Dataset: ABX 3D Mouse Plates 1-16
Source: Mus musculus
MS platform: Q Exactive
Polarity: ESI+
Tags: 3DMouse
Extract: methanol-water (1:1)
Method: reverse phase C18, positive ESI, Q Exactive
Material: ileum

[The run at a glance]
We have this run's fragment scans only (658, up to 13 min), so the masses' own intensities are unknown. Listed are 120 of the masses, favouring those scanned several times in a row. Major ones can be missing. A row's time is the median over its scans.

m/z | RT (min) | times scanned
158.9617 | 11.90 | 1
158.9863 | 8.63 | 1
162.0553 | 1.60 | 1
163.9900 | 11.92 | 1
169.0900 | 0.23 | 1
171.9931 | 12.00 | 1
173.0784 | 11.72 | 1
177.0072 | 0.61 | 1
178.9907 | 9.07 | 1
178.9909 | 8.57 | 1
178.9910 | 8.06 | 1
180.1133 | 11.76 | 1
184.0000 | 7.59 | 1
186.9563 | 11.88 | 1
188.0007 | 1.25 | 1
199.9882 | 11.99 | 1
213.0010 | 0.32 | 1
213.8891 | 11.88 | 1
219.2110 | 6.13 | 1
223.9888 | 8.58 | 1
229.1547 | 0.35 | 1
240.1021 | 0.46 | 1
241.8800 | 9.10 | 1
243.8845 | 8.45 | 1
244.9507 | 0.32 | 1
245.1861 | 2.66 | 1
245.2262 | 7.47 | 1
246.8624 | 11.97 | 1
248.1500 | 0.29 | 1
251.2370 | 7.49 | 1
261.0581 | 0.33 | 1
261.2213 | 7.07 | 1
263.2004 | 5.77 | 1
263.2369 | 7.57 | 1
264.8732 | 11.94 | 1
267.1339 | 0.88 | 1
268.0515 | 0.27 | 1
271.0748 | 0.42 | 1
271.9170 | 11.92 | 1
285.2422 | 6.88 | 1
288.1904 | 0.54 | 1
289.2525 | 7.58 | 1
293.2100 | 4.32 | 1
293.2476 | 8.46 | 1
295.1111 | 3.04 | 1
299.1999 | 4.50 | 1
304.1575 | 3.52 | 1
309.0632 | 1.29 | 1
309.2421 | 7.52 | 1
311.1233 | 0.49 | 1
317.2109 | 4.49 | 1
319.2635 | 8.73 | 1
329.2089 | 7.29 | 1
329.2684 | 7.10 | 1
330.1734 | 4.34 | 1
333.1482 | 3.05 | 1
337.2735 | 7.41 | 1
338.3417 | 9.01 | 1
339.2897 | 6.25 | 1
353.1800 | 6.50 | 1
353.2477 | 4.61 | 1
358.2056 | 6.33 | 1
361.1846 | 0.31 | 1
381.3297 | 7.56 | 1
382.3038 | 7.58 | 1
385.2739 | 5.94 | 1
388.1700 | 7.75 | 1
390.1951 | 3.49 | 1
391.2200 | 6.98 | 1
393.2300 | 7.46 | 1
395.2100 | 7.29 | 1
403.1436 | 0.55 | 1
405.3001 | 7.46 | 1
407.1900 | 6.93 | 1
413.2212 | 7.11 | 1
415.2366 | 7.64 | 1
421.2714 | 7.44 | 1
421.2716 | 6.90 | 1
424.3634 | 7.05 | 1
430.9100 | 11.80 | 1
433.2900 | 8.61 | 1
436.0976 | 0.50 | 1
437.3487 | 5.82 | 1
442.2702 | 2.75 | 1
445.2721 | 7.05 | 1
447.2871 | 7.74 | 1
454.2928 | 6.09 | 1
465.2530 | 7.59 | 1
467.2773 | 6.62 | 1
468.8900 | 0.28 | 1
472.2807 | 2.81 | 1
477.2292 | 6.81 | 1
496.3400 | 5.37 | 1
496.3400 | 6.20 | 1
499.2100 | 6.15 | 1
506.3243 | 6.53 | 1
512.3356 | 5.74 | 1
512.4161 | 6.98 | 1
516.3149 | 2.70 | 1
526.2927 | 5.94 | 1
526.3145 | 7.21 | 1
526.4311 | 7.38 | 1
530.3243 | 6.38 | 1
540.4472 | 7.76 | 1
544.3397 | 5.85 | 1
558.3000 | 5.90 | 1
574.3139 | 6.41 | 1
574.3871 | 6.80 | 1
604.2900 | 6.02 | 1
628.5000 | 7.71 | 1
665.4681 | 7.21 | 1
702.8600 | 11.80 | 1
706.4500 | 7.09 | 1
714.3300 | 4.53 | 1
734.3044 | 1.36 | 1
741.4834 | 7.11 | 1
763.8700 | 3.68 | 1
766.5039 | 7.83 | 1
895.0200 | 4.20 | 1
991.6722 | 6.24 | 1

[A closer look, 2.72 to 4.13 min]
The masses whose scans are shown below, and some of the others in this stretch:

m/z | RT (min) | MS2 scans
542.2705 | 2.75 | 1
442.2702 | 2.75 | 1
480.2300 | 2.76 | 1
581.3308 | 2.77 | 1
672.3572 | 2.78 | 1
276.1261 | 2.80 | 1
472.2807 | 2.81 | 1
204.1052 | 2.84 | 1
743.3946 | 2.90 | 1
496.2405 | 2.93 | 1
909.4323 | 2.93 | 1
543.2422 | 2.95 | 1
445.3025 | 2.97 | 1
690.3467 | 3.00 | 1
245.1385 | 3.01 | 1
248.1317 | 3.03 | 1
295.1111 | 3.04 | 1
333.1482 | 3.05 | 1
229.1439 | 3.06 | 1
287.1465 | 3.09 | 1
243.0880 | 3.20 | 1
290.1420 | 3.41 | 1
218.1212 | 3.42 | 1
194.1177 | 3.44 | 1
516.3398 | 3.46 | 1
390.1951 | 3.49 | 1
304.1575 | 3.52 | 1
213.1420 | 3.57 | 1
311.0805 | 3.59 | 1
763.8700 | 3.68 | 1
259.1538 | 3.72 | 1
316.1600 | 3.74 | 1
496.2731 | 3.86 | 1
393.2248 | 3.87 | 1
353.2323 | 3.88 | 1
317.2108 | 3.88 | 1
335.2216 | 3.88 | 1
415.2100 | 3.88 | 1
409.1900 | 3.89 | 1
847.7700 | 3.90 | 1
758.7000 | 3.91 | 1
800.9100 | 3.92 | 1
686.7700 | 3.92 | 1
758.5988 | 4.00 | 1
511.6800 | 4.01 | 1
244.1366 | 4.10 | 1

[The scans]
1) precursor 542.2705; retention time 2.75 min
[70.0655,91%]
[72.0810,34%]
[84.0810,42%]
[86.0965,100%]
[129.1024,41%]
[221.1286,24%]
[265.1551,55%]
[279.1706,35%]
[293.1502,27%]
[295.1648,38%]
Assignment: C25H40N3O10+; most likely C25H39N3O10 as [M+H]+. No structure assigned.
Annotated peaks:
  m/z 70.0655 C4H8N+
  m/z 72.0810 C4H10N+
  m/z 84.0810 C5H10N+
  m/z 86.0965 C5H12N+
  m/z 129.1024 C6H13N2O+
  m/z 221.1286 C12H17N2O2+
  m/z 265.1551 C14H21N2O3+
  m/z 279.1706 C15H23N2O3+
  m/z 293.1502 C15H21N2O4+
  m/z 295.1648 C15H23N2O4+
Candidates for C25H39N3O10 [M+H]+, with the chance of each:
  17% CCC(C)C(NC(=O)C(NCC(=O)C(O)C(O)C(O)CO)C(C)O)C(=O)NC(Cc1ccccc1)C(=O)O (in silico)
  83% something else

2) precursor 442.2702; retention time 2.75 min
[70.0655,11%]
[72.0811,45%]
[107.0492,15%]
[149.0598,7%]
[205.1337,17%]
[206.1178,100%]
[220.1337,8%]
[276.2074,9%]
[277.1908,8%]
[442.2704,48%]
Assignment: C25H36N3O4+; most likely C25H35N3O4 as [M+H]+. No structure assigned. Class: Phenols.
Annotated peaks:
  m/z 70.0655 C4H8N+
  m/z 72.0811 C4H10N+
  m/z 107.0492 C7H7O+
  m/z 149.0598 C9H9O2+
  m/z 205.1337 C12H17N2O+
  m/z 206.1178 C12H16NO2+
  m/z 220.1337 C13H18NO2+
  m/z 276.2074 C16H26N3O+
  m/z 277.1908 C16H25N2O2+
  m/z 442.2704 C25H36N3O4+ (precursor)
Candidates for C25H35N3O4 [M+H]+, with the chance of each:
  17% NCCCCN(CCCNC(=O)CCc1ccc(O)cc1)C(=O)CCc1ccc(O)cc1 (in silico)
  3% O=C(CCc1ccc(O)cc1)NCCCCNCCCNC(=O)CCc1ccc(O)cc1 (in silico)
  80% something else

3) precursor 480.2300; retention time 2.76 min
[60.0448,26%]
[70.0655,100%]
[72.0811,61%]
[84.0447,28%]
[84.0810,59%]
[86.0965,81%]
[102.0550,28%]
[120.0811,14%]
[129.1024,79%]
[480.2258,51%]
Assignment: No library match. Candidate ion formulas, none certain: C18H34N5O10+, score 0.29. Fragments with one fitting formula: 129.1024 C6H13N2O+, 120.0811 C8H10N+, 102.0550 C4H8NO2+, 86.0965 C5H12N+, 84.0810 C5H10N+, 84.0447 C4H6NO+, 72.0811 C4H10N+, 70.0655 C4H8N+, 60.0448 C2H6NO+.

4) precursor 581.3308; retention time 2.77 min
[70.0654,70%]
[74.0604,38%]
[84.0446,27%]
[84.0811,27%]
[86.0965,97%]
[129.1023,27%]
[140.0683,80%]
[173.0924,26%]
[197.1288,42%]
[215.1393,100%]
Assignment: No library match. No confident formula. Fragments with one fitting formula: 173.0924 C7H13N2O3+, 129.1023 C6H13N2O+, 86.0965 C5H12N+, 84.0811 C5H10N+, 84.0446 C4H6NO+, 74.0604 C3H8NO+, 70.0654 C4H8N+.

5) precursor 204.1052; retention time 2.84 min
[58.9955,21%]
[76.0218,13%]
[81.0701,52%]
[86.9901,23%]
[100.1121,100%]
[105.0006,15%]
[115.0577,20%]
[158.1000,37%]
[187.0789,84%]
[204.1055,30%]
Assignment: Ion formula C9H18NO2S+; adduct and structure open.
Annotated peaks:
  m/z 58.9955 C2H3S+
  m/z 76.0218 C2H6NS+
  m/z 81.0701 C6H9+
  m/z 86.9901 C3H3OS+
  m/z 100.1121 C6H14N+
  m/z 105.0006 C3H5O2S+ loss of C6H13N
  m/z 115.0577 C6H11S+ loss of C3H7NO2
  m/z 158.1000 C8H16NS+ loss of CH2O2
  m/z 187.0789 C9H15O2S+ loss of NH3
  m/z 204.1055 C9H18NO2S+ (precursor)

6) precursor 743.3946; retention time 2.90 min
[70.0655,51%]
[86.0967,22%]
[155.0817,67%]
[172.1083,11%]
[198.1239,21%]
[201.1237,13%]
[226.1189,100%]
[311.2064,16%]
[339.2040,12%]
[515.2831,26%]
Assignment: C32H55N8O12+; most likely C32H54N8O12 as [M+H]+. No structure assigned.
Annotated peaks:
  m/z 70.0655 C4H8N+
  m/z 86.0967 C5H12N+
  m/z 155.0817 C7H11N2O2+
  m/z 172.1083 C7H14N3O2+
  m/z 198.1239 C9H16N3O2+
  m/z 201.1237 C9H17N2O3+
  m/z 226.1189 C10H16N3O3+
  m/z 311.2064 C14H31O7+

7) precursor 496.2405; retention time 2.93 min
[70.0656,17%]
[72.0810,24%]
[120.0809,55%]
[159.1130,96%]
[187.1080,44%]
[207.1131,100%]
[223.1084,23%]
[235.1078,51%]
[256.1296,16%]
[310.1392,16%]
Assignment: C22H34N5O8+; most likely C22H33N5O8 as [M+H]+. No structure assigned.
Annotated peaks:
  m/z 70.0656 C4H8N+
  m/z 72.0810 C4H10N+
  m/z 120.0809 C8H10N+
  m/z 159.1130 C7H15N2O2+
  m/z 187.1080 C8H15N2O3+
  m/z 207.1131 C11H15N2O2+
  m/z 223.1084 C11H15N2O3+
  m/z 235.1078 C12H15N2O3+
  m/z 256.1296 C11H18N3O4+
  m/z 310.1392 C14H20N3O5+
Candidates for C22H33N5O8 [M+H]+, with the chance of each:
  22% CC(C)C(NC(=O)C(N)CO)C(=O)NC(CO)C(=O)NC(Cc1ccccc1)C(=O)NCC(=O)O (in silico)
  78% something else

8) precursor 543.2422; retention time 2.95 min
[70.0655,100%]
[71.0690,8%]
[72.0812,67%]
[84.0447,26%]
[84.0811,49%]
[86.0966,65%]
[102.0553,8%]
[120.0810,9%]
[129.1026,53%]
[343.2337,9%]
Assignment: Best ion formula, uncertain: C27H35N4O8+. This scan alone may not settle the call.
Annotated peaks:
  m/z 70.0655 C4H8N+
  m/z 72.0812 C4H10N+
  m/z 84.0447 C4H6NO+
  m/z 84.0811 C5H10N+
  m/z 86.0966 C5H12N+
  m/z 102.0553 C4H8NO2+
  m/z 120.0810 C8H10N+
  m/z 129.1026 C6H13N2O+

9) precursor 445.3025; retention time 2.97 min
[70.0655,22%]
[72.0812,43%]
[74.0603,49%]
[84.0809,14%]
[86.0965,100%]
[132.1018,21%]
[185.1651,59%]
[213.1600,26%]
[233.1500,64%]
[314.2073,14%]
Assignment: C21H41N4O6+; most likely C21H40N4O6 as [M+H]+. No structure assigned.
Annotated peaks:
  m/z 70.0655 C4H8N+
  m/z 72.0812 C4H10N+
  m/z 74.0603 C3H8NO+
  m/z 84.0809 C5H10N+
  m/z 86.0965 C5H12N+
  m/z 132.1018 C6H14NO2+
  m/z 185.1651 C10H21N2O+
  m/z 213.1600 C11H21N2O2+
  m/z 233.1500 C10H21N2O4+
  m/z 314.2073 C15H28N3O4+

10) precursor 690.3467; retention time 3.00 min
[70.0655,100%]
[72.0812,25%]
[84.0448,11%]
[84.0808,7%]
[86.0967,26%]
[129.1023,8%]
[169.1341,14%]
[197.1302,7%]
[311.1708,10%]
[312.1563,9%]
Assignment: C32H48N7O10+; most likely C32H47N7O10 as [M+H]+. No structure assigned. Class: Carboxylic acids and derivatives.
Annotated peaks:
  m/z 70.0655 C4H8N+
  m/z 72.0812 C4H10N+
  m/z 84.0448 C4H6NO+
  m/z 84.0808 C5H10N+
  m/z 86.0967 C5H12N+
  m/z 129.1023 C6H13N2O+
  m/z 169.1341 C9H17N2O+
Candidates for C32H47N7O10 [M+H]+, with the chance of each:
  15% CC(C)C(N)C(=O)NC(CC(=O)O)C(=O)N1CCCC1C(=O)NC(C(=O)NC(CC(N)=O)C(=O)NC(Cc1ccccc1)C(=O)O)C(C)C (in silico)
  85% something else

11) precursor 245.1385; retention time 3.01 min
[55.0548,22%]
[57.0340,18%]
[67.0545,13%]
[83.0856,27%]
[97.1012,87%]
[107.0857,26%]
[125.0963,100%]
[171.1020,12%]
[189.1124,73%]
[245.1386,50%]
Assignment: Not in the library, but it fragments like Diethyl 2-methyl-3-oxosuccinate (CCOC(=O)C(=O)C(C)C(=O)OCC) offset by +42.0470 = +C3H6. (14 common, 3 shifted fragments) Formula C12H20O5, [M+H]+. The formula is firmer than the structure.
Annotated peaks:
  m/z 55.0548 C4H7+
  m/z 57.0340 C3H5O+
  m/z 67.0545 C5H7+
  m/z 83.0856 C6H11+
  m/z 97.1012 C7H13+
  m/z 107.0857 C8H11+
  m/z 125.0963 C8H13O+
  m/z 171.1020 C9H15O3+ loss of C3H6O2
  m/z 189.1124 C9H17O4+ loss of C3H4O
  m/z 245.1386 C12H21O5+ (precursor)

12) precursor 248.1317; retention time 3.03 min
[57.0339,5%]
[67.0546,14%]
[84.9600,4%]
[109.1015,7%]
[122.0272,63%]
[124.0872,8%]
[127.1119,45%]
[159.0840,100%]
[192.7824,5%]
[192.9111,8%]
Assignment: C11H22NO3S+; most likely C11H21NO3S as [M+H]+. No structure assigned.
Annotated peaks:
  m/z 57.0339 C3H5O+
  m/z 67.0546 C5H7+
  m/z 109.1015 C8H13+
  m/z 122.0272 C3H8NO2S+
  m/z 127.1119 C8H15O+
  m/z 159.0840 C8H15OS+ loss of C3H7NO2
Candidates for C11H21NO3S [M+H]+, with the chance of each:
  10% CCCCCC(=O)CCSCC(N)C(=O)O (in silico)
  90% something else

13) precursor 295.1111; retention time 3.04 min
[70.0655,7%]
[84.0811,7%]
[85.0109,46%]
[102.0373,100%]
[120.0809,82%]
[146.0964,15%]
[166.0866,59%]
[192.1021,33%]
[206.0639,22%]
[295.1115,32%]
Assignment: C14H19N2O3S+; most likely C14H18N2O3S as [M+H]+. No structure assigned.
Annotated peaks:
  m/z 70.0655 C4H8N+
  m/z 84.0811 C5H10N+
  m/z 85.0109 C4H5S+
  m/z 102.0373 C4H8NS+
  m/z 120.0809 C8H10N+
  m/z 146.0964 C10H12N+
  m/z 166.0866 C9H12NO2+
  m/z 192.1021 C11H14NO2+
  m/z 206.0639 C11H12NOS+ loss of C3H7NO2
  m/z 295.1115 C14H19N2O3S+ (precursor)
Candidates for C14H18N2O3S [M+H]+, with the chance of each:
  20% CC1NC(C(=O)NC(Cc2ccccc2)C(=O)O)CS1
  80% something else

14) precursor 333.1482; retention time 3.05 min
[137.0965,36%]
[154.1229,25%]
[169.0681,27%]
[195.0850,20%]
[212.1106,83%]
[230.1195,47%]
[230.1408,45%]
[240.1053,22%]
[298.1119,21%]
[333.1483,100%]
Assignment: C14H25N2O5S+; most likely C14H24N2O5S as [M+H]+. No structure assigned.
Annotated peaks:
  m/z 137.0965 C9H13O+
  m/z 154.1229 C9H16NO+
  m/z 169.0681 C9H13OS+
  m/z 195.0850 C11H15OS+
  m/z 212.1106 C11H18NOS+
  m/z 230.1408 C14H18N2O+•
  m/z 240.1053 C12H18NO2S+ loss of C2H7NO3
  m/z 298.1119 C14H20NO4S+ loss of H2O + NH3
  m/z 333.1483 C14H25N2O5S+ (precursor)
Candidates for C14H24N2O5S [M+H]+, with the chance of each:
  17% O=C(O)CCCCCCCC1NC(C(=O)NCC(=O)O)CS1 (in silico)
  83% something else

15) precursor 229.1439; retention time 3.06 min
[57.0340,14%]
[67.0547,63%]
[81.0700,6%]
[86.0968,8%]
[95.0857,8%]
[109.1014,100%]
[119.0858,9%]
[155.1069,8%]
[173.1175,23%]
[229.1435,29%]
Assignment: C12H21O4+; most likely C12H20O4 as [M+H]+. No structure assigned.
Annotated peaks:
  m/z 57.0340 C3H5O+
  m/z 67.0547 C5H7+
  m/z 81.0700 C6H9+
  m/z 95.0857 C7H11+
  m/z 109.1014 C8H13+
  m/z 119.0858 C9H11+
  m/z 155.1069 C9H15O2+ loss of C3H6O2
  m/z 173.1175 C9H17O3+ loss of C3H4O
  m/z 229.1435 C12H21O4+ (precursor)

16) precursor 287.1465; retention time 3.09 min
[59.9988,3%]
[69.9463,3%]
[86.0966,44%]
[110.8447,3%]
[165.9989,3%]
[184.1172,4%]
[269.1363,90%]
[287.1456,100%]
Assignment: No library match. No confident formula. Mass differences fit H2O to 269.1363. Fragments with one fitting formula: 86.0966 C5H12N+.

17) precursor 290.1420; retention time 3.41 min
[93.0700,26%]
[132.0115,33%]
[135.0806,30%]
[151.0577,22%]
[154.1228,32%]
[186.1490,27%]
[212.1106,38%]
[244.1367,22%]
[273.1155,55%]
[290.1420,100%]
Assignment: C13H24NO4S+; most likely C13H23NO4S as [M+H]+. No structure assigned. Class: Carboxylic acids and derivatives.
Annotated peaks:
  m/z 93.0700 C7H9+
  m/z 132.0115 C4H6NO2S+
  m/z 135.0806 C9H11O+
  m/z 151.0577 C9H11S+
  m/z 154.1228 C9H16NO+
  m/z 186.1490 C10H20NO2+
  m/z 212.1106 C11H18NOS+ loss of C2H6O3
  m/z 244.1367 C12H22NO2S+ loss of CH2O2
  m/z 273.1155 C13H21O4S+ loss of NH3
  m/z 290.1420 C13H24NO4S+ (precursor)
Candidates for C13H23NO4S [M+H]+, with the chance of each:
  19% COC(=O)CCCCCCCC1NC(C(=O)O)CS1 (in silico)
  81% something else

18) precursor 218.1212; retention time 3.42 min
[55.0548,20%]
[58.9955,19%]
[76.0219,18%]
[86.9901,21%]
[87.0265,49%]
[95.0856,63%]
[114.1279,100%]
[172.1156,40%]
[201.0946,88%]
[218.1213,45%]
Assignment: C10H20NO2S+; most likely C10H19NO2S as [M+H]+. No structure assigned.
Annotated peaks:
  m/z 55.0548 C4H7+
  m/z 58.9955 C2H3S+
  m/z 76.0219 C2H6NS+
  m/z 86.9901 C3H3OS+
  m/z 87.0265 C4H7S+
  m/z 95.0856 C7H11+
  m/z 114.1279 C7H16N+
  m/z 172.1156 C9H18NS+ loss of CH2O2
  m/z 201.0946 C10H17O2S+ loss of NH3
  m/z 218.1213 C10H20NO2S+ (precursor)
Candidates for C10H19NO2S [M+H]+, with the chance of each:
  38% 2-hexyl-1,3-thiazolidine-4-carboxylic acid, CCCCCCC1NC(C(=O)O)CS1
  62% something else

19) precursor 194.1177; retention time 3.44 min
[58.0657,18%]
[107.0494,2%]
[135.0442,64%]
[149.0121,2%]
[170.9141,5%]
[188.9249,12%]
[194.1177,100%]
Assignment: Tentatively (4-carboxyphenyl)methyl-trimethylazanium, C[N+](C)(C)Cc1ccc(C(=O)O)cc1 or a related isomer (C11H16NO2, [M]+).
Annotated peaks:
  m/z 58.0657 C3H8N+
  m/z 135.0442 C8H7O2+ loss of C3H9N
  m/z 194.1177 C11H16NO2+ (precursor)
Candidates for C11H16NO2 [M]+, with the chance of each:
  43% (4-carboxyphenyl)methyl-trimethylazanium, C[N+](C)(C)Cc1ccc(C(=O)O)cc1
  3% (3-carboxyphenyl)methyl-trimethylazanium, C[N+](C)(C)Cc1cccc(C(=O)O)c1
  54% something else

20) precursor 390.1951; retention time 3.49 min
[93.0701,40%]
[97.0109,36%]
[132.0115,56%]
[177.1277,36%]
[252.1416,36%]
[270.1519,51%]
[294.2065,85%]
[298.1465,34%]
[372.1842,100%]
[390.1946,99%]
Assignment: Best ion formula, uncertain: C18H32NO6S+.
Annotated peaks:
  m/z 93.0701 C7H9+
  m/z 97.0109 C5H5S+
  m/z 132.0115 C4H6NO2S+
  m/z 177.1277 C12H17O+
  m/z 252.1416 C14H22NOS+
  m/z 270.1519 C14H24NO2S+
  m/z 294.2065 C17H28NO3+ loss of CH4O3S
  m/z 298.1465 C15H24NO3S+ loss of C3H8O3
  m/z 372.1842 C18H30NO5S+ loss of H2O
  m/z 390.1946 C18H32NO6S+ (precursor)

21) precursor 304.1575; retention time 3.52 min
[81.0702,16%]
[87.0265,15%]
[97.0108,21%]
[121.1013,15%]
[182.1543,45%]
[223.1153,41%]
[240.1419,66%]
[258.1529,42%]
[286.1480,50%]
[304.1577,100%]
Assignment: C14H26NO4S+; most likely C14H25NO4S as [M+H]+. No structure assigned.
Annotated peaks:
  m/z 81.0702 C6H9+
  m/z 87.0265 C4H7S+
  m/z 97.0108 C5H5S+
  m/z 121.1013 C9H13+
  m/z 182.1543 C11H20NO+
  m/z 223.1153 C13H19OS+
  m/z 240.1419 C13H22NOS+ loss of CH2O2 + H2O
  m/z 258.1529 C13H24NO2S+ loss of CH2O2
  m/z 286.1480 C14H24NO3S+ loss of H2O
  m/z 304.1577 C14H26NO4S+ (precursor)
Candidates for C14H25NO4S [M+H]+, with the chance of each:
  15% O=C(O)CCCCCCCCCC1NC(C(=O)O)CS1 (in silico)
  85% something else

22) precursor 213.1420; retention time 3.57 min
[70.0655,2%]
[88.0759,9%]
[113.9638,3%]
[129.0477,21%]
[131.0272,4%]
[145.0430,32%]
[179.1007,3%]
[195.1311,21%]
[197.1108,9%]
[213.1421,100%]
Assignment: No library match. No confident formula. Mass differences fit H2O to 195.1311. Fragments with one fitting formula: 70.0655 C4H8N+.

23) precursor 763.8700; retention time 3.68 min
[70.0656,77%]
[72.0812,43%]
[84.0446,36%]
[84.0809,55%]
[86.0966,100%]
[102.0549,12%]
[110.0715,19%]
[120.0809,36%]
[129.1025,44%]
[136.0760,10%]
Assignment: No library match. No confident formula. Fragments with one fitting formula: 136.0760 C8H10NO+, 129.1025 C6H13N2O+, 120.0809 C8H10N+, 110.0715 C5H8N3+, 102.0549 C4H8NO2+, 86.0966 C5H12N+, 84.0809 C5H10N+, 84.0446 C4H6NO+, 72.0812 C4H10N+, 70.0656 C4H8N+.

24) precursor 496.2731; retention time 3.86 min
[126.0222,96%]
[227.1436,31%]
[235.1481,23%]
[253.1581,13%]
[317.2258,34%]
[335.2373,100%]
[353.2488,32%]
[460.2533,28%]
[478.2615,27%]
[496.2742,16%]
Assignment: Ion formula C26H42NO6S+; adduct and structure open.
Annotated peaks:
  m/z 126.0222 C2H8NO3S+
  m/z 227.1436 C16H19O+
  m/z 235.1481 C18H19+
  m/z 253.1581 C18H21O+
  m/z 317.2258 C24H29+
  m/z 335.2373 C24H31O+
  m/z 353.2488 C24H33O2+
  m/z 460.2533 C26H38NO4S+ loss of 2 H2O
  m/z 478.2615 C26H40NO5S+ loss of H2O
  m/z 496.2742 C26H42NO6S+ (precursor)

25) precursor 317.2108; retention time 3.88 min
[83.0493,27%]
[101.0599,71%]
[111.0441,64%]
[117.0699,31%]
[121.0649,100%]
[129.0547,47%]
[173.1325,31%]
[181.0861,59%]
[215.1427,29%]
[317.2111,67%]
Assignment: Ion formula C20H29O3+; adduct and structure open.
Annotated peaks:
  m/z 83.0493 C5H7O+
  m/z 101.0599 C5H9O2+
  m/z 111.0441 C6H7O2+
  m/z 117.0699 C9H9+
  m/z 121.0649 C8H9O+
  m/z 129.0547 C6H9O3+
  m/z 173.1325 C13H17+
  m/z 181.0861 C10H13O3+
  m/z 215.1427 C15H19O+
  m/z 317.2111 C20H29O3+ (precursor)

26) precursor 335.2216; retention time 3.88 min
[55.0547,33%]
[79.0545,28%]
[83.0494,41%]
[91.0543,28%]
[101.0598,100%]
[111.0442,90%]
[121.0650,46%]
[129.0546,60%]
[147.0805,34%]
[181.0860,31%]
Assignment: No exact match. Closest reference: 6,15-diketo-13,14-dihydroprostaglandinf1alpha, CCCCCC(=O)CCC1C(O)CC(O)C1CC(=O)CCCCC(=O)O ([M+H-H2O]+ 353.2323), shifted by -18.0106 (-H2O). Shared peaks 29, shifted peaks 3. That gives C20H31O4+. The formula is firmer than the structure.
Annotated peaks:
  m/z 55.0547 C4H7+
  m/z 79.0545 C6H7+
  m/z 83.0494 C5H7O+
  m/z 91.0543 C7H7+
  m/z 101.0598 C5H9O2+
  m/z 111.0442 C6H7O2+
  m/z 129.0546 C6H9O3+

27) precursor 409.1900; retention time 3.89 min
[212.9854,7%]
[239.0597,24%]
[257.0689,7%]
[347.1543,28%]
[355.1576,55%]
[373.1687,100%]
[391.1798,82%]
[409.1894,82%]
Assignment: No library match. No confident formula. Mass differences fit H2O to 391.1798, 2 H2O to 373.1687, 3 H2O to 355.1576.

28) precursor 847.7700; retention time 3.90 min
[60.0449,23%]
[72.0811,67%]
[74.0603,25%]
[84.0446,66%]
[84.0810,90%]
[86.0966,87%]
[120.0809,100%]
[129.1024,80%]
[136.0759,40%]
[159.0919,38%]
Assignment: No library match. No confident formula. Fragments with one fitting formula: 159.0919 C10H11N2+, 136.0759 C8H10NO+, 129.1024 C6H13N2O+, 120.0809 C8H10N+, 86.0966 C5H12N+, 84.0810 C5H10N+, 84.0446 C4H6NO+, 74.0603 C3H8NO+, 72.0811 C4H10N+, 60.0449 C2H6NO+.

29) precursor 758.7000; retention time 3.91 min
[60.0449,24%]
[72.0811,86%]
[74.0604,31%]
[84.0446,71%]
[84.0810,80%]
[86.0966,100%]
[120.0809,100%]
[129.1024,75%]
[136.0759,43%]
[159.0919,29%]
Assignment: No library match. No confident formula. Fragments with one fitting formula: 159.0919 C10H11N2+, 136.0759 C8H10NO+, 129.1024 C6H13N2O+, 120.0809 C8H10N+, 86.0966 C5H12N+, 84.0810 C5H10N+, 84.0446 C4H6NO+, 74.0604 C3H8NO+, 72.0811 C4H10N+, 60.0449 C2H6NO+.

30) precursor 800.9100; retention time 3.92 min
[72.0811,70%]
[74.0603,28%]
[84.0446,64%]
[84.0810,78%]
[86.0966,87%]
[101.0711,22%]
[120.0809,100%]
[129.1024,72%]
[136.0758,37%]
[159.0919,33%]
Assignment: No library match. No confident formula. Fragments with one fitting formula: 159.0919 C10H11N2+, 136.0758 C8H10NO+, 129.1024 C6H13N2O+, 120.0809 C8H10N+, 101.0711 C4H9N2O+, 86.0966 C5H12N+, 84.0810 C5H10N+, 84.0446 C4H6NO+, 74.0603 C3H8NO+, 72.0811 C4H10N+.

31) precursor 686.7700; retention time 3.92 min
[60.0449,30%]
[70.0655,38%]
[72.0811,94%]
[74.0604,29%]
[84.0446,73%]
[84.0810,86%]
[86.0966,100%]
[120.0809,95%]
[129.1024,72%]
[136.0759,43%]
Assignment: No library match. No confident formula. Fragments with one fitting formula: 136.0759 C8H10NO+, 129.1024 C6H13N2O+, 120.0809 C8H10N+, 86.0966 C5H12N+, 84.0810 C5H10N+, 84.0446 C4H6NO+, 74.0604 C3H8NO+, 72.0811 C4H10N+, 70.0655 C4H8N+, 60.0449 C2H6NO+.

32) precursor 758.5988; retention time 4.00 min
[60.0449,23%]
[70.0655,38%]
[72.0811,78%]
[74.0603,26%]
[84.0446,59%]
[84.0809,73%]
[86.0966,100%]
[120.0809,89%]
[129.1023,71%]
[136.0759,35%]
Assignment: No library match. No confident formula. Fragments with one fitting formula: 136.0759 C8H10NO+, 129.1023 C6H13N2O+, 120.0809 C8H10N+, 86.0966 C5H12N+, 84.0809 C5H10N+, 84.0446 C4H6NO+, 74.0603 C3H8NO+, 72.0811 C4H10N+, 70.0655 C4H8N+, 60.0449 C2H6NO+.

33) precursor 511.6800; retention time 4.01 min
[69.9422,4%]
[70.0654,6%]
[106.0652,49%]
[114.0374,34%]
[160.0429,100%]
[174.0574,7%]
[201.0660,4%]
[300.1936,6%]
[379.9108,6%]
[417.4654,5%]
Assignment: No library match. No confident formula. Fragments with one fitting formula: 106.0652 C7H8N+, 70.0654 C4H8N+.

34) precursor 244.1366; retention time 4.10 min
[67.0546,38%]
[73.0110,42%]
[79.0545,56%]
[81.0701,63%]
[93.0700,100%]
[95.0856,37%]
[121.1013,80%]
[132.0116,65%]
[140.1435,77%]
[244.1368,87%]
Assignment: Ion formula C12H22NO2S+; adduct and structure open.
Annotated peaks:
  m/z 67.0546 C5H7+
  m/z 73.0110 C3H5S+
  m/z 79.0545 C6H7+
  m/z 81.0701 C6H9+
  m/z 93.0700 C7H9+
  m/z 95.0856 C7H11+
  m/z 121.1013 C9H13+
  m/z 132.0116 C4H6NO2S+
  m/z 140.1435 C9H18N+
  m/z 244.1368 C12H22NO2S+ (precursor)

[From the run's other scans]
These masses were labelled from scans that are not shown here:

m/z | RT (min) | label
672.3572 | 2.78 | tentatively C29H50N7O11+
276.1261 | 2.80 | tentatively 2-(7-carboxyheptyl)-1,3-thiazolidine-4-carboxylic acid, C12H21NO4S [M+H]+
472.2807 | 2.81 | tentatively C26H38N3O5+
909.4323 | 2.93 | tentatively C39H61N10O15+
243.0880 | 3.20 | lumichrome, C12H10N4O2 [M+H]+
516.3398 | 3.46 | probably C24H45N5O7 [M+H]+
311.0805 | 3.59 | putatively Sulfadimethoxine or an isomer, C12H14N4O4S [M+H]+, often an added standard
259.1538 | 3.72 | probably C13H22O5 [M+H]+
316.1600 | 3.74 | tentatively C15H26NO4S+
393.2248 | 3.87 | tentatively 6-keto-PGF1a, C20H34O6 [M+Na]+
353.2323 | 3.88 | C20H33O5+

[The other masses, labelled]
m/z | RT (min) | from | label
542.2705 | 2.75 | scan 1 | probably C25H39N3O10 [M+H]+
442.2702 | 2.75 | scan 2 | probably C25H35N3O4 [M+H]+
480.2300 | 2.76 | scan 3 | unassigned
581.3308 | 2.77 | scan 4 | unassigned
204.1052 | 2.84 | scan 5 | C9H18NO2S+
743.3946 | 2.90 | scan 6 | probably C32H54N8O12 [M+H]+
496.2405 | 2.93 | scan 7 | probably C22H33N5O8 [M+H]+
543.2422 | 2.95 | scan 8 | tentatively C27H35N4O8+
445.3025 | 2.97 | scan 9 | probably C21H40N4O6 [M+H]+
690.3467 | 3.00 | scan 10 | probably C32H47N7O10 [M+H]+
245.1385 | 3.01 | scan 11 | probably C12H20O5 [M+H]+
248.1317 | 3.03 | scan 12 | probably C11H21NO3S [M+H]+
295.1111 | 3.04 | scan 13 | probably C14H18N2O3S [M+H]+
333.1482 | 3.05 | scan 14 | probably C14H24N2O5S [M+H]+
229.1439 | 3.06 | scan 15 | probably C12H20O4 [M+H]+
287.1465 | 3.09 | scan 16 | unassigned
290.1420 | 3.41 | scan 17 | probably C13H23NO4S [M+H]+
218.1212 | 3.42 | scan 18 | probably C10H19NO2S [M+H]+
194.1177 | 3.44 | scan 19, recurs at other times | tentatively (4-carboxyphenyl)methyl-trimethylazanium or an isomer, C11H16NO2 [M]+, usually a lab contaminant (perhaps background, or a peak's tail)
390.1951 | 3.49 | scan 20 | tentatively C18H32NO6S+
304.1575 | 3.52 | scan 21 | probably C14H25NO4S [M+H]+
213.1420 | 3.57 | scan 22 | unassigned
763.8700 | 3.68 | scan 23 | unassigned
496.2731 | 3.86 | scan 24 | C26H42NO6S+
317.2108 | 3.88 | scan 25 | C20H29O3+
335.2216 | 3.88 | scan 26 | C20H31O4+
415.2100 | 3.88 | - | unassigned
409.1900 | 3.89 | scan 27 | unassigned
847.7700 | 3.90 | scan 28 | unassigned
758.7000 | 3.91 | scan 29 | unassigned
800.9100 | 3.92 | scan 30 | unassigned
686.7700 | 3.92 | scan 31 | unassigned
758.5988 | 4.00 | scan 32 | unassigned
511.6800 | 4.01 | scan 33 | unassigned
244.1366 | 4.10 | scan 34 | C12H22NO2S+